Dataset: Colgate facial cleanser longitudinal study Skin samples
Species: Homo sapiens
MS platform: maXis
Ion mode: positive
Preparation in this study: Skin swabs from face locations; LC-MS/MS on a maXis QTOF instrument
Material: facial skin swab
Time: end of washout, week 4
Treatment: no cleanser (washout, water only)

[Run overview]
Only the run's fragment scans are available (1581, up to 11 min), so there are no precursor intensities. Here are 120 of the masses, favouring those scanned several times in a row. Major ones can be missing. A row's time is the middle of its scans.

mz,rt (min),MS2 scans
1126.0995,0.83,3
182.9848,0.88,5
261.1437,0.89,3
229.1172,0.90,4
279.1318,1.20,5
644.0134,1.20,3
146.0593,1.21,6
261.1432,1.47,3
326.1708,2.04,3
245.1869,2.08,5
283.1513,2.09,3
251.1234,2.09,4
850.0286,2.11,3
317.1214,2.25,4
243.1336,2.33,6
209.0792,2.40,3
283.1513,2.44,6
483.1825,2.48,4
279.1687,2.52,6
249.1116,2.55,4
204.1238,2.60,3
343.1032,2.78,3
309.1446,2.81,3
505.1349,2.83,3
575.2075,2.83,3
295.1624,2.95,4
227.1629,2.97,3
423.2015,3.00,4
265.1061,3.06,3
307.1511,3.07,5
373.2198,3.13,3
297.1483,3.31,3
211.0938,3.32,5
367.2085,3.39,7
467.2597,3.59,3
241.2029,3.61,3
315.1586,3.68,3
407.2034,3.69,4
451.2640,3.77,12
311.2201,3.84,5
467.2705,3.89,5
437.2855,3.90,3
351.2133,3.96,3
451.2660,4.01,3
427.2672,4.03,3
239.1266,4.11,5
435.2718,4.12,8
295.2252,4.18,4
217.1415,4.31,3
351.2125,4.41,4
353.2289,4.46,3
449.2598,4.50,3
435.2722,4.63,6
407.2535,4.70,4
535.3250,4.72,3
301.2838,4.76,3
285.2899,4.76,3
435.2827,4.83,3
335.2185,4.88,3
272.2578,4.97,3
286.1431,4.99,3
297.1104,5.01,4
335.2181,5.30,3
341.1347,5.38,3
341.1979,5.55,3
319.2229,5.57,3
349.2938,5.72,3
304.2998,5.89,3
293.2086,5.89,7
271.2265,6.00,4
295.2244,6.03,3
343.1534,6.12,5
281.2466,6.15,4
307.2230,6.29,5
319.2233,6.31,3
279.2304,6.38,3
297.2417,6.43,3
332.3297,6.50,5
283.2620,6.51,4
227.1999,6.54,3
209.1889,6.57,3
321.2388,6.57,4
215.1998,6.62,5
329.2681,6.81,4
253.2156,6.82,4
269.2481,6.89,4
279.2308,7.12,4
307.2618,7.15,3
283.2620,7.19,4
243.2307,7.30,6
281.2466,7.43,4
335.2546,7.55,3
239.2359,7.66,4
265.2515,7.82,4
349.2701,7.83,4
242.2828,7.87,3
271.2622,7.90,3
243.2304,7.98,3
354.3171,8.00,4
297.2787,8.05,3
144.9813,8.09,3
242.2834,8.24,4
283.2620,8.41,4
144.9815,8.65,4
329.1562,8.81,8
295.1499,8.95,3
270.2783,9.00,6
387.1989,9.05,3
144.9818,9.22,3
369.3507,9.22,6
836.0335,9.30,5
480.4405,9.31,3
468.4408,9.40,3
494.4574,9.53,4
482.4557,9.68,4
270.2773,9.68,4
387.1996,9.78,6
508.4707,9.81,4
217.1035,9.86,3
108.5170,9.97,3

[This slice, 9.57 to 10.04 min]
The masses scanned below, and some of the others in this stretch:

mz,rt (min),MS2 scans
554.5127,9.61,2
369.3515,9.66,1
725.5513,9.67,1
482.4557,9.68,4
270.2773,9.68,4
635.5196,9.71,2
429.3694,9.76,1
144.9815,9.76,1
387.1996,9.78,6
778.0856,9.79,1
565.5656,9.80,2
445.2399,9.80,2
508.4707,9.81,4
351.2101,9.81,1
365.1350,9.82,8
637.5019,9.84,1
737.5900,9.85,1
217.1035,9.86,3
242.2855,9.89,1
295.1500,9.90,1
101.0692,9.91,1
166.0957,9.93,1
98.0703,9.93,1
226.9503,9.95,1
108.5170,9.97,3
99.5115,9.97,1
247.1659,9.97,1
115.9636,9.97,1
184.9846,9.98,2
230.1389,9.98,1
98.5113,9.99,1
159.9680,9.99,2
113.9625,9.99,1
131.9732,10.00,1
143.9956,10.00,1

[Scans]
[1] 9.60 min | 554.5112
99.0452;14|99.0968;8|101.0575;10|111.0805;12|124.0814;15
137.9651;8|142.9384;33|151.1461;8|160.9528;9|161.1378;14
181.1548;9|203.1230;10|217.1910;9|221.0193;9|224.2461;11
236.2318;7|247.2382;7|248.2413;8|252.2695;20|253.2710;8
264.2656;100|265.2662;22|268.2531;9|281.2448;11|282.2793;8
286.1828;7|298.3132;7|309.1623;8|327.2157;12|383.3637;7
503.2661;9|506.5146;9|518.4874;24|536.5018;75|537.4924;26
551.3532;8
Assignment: The ion is C34H68NO4+. Some main peaks are unassigned, so the spectrum may be mixed.

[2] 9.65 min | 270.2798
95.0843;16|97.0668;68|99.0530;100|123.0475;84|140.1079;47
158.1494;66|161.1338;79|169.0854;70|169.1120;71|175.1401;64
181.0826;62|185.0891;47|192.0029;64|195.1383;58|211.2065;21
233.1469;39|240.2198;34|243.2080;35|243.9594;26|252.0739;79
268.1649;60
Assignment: Precursor loses C3H9N to 211.2065.

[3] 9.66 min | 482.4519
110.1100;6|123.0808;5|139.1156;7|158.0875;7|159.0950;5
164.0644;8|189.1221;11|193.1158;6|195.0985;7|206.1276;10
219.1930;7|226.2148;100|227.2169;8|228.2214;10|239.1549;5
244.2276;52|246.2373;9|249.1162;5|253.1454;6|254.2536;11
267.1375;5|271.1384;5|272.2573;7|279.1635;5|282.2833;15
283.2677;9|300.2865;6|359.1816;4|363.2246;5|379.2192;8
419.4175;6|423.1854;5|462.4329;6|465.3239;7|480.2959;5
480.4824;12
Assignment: C30H60NO3+; most likely C30H59NO3 as [M+H]+. No structure assigned. (p = 0.85). Likely class: Fatty Acyls. A better scan would help confirm this.
Fragment ions:
- m/z 123.0808 C8H11O+
- m/z 226.2148 C14H28NO+
- m/z 244.2276 C14H30NO2+
- m/z 272.2573 C16H34NO2+

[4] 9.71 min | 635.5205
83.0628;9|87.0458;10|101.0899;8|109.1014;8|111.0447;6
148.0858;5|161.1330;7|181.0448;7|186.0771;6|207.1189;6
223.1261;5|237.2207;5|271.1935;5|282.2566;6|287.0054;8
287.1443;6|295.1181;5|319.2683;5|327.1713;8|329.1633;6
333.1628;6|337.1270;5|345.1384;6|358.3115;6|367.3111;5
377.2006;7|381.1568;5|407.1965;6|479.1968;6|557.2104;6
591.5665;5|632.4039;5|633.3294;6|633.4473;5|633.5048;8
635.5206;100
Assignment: Ion formula probably C37H72NaO6+. Another ion of the same compound would help confirm this.

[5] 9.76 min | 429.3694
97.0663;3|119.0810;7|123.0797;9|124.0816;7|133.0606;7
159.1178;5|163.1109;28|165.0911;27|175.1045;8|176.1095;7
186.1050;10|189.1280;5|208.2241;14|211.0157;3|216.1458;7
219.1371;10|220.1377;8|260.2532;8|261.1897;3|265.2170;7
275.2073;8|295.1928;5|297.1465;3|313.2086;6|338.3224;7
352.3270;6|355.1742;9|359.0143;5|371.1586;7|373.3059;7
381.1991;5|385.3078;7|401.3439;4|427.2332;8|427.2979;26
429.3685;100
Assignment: The ion is C29H49O2+. A better scan would help confirm this.

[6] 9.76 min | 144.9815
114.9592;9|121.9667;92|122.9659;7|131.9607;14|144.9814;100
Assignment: Reads as inorganic or metal-containing ion. (p = 0.80)

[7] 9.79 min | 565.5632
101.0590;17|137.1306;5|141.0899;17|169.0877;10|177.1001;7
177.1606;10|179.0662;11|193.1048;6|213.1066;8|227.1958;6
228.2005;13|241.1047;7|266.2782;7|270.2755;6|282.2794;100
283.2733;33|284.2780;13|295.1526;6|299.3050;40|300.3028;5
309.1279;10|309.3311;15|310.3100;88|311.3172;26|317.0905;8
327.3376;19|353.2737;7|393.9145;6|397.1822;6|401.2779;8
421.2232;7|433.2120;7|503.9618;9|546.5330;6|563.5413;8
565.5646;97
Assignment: Tentatively N-[2-(hexadecanoylamino)ethyl]octadecanamide, CCCCCCCCCCCCCCCCCC(=O)NCCNC(=O)CCCCCCCCCCCCCCC or a related isomer (C36H72N2O2, [M+H]+). (p = 0.70). Likely class: Fatty Acyls. A better scan would help confirm this.
Fragment ions:
- m/z 101.0590 C5H9O2+
- m/z 141.0899 C8H13O2+
- m/z 177.1606 C8H21N2O2+
- m/z 282.2794 C18H36NO+
- m/z 283.2733 C17H35N2O+
- m/z 299.3050 C18H39N2O+
- m/z 310.3100 C20H40NO+
- m/z 327.3376 C20H43N2O+
- m/z 565.5646 precursor

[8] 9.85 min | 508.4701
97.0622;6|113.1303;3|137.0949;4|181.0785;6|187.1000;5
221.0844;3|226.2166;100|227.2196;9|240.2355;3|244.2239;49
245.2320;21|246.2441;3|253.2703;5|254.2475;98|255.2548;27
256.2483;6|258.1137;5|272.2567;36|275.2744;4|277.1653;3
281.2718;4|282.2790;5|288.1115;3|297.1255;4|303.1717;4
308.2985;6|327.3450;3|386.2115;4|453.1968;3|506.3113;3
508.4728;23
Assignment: Probably Cer 32:2;O2, C32H61NO3, as [M+H]+. (p = 0.88).
Fragment ions:
- m/z 226.2166 C14H28NO+
- m/z 254.2475 C16H32NO+
- m/z 272.2567 C16H34NO2+
- m/z 275.2744 C20H35+
- m/z 282.2790 C18H36NO+
- m/z 508.4728 precursor

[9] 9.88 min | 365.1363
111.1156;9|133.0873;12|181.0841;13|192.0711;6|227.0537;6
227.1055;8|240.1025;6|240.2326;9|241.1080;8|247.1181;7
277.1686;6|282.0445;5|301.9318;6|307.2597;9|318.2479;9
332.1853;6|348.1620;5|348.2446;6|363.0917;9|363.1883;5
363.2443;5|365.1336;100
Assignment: Ion formula probably C20H22NaO5+. Another ion of the same compound would help confirm this.

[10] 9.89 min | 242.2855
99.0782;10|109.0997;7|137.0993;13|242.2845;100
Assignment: Ion formula probably C16H36N+. A better scan would help confirm this.

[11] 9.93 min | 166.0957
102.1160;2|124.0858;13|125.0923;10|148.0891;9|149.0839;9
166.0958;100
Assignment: Ion formula probably C8H12N3O+. A better scan would help confirm this.

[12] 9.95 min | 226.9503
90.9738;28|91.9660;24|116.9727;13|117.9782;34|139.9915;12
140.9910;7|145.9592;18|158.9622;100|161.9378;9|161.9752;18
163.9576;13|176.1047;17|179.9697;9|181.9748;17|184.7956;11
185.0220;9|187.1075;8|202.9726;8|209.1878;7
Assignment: Reads as salt cluster ion. A better scan would help confirm this. (p = 0.76)

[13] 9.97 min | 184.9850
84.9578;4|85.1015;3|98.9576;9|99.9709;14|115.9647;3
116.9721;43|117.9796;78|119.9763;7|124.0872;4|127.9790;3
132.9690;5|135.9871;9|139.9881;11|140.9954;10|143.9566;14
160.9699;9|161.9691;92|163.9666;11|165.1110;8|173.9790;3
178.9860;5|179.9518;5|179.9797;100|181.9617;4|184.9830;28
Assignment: Reads as inorganic or metal-containing ion. (p = 0.80)

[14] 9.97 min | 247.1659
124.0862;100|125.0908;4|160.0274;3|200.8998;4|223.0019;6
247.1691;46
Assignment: The ion is C12H19N6+. A better scan would help confirm this. (p = 0.97).
Fragment ions:
- m/z 124.0862 C6H10N3+
- m/z 247.1691 precursor

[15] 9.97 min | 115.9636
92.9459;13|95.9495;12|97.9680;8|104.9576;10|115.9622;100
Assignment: Reads as inorganic or metal-containing ion. A better scan would help confirm this. (p = 0.72)

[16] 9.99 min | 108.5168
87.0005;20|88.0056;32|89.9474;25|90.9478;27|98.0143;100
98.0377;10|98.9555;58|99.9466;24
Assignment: Reads as inorganic or metal-containing ion. A better scan would help confirm this. (p = 0.77)

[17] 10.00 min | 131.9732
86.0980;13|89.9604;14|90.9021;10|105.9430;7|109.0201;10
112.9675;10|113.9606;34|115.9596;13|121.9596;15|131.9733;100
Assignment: Reads as inorganic or metal-containing ion. A better scan would help confirm this. (p = 0.76)

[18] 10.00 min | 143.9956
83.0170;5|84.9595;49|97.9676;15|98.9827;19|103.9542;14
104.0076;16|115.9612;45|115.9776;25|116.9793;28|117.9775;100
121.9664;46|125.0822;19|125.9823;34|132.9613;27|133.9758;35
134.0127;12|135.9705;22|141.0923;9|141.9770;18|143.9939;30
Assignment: Reads as inorganic or metal-containing ion. A better scan would help confirm this. (p = 0.76)

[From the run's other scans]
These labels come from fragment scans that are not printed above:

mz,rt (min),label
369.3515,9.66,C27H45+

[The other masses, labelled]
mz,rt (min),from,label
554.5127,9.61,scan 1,probably C34H68NO4+ (the spectrum may be mixed)
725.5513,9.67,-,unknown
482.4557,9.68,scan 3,probably C30H59NO3 [M+H]+
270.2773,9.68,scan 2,unknown
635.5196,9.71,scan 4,tentatively C37H72NaO6+
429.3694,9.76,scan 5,probably C29H49O2+
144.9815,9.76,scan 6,probably an inorganic or metal-containing ion
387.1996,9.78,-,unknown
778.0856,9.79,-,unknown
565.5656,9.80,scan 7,"tentatively N-[2-(hexadecanoylamino)ethyl]octadecanamide or an isomer, C36H72N2O2 [M+H]+, usually a lab contaminant"
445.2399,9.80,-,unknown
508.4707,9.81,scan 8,"likely Cer 32:2;O2, C32H61NO3 [M+H]+"
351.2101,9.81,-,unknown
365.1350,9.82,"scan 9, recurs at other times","tentatively C20H22NaO5+ (perhaps background, or a peak's tail)"
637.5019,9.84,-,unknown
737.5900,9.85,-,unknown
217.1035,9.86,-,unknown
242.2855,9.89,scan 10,tentatively C16H36N+
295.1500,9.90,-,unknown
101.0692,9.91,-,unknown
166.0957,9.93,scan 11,tentatively C8H12N3O+
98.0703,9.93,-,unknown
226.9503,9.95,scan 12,probably a salt cluster ion
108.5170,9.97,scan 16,probably an inorganic or metal-containing ion
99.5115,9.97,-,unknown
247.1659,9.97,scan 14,probably C12H19N6+
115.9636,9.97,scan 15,probably an inorganic or metal-containing ion
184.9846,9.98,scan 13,probably an inorganic or metal-containing ion
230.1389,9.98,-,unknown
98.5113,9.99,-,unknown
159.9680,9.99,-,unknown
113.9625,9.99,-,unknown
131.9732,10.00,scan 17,probably an inorganic or metal-containing ion
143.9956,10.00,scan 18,probably an inorganic or metal-containing ion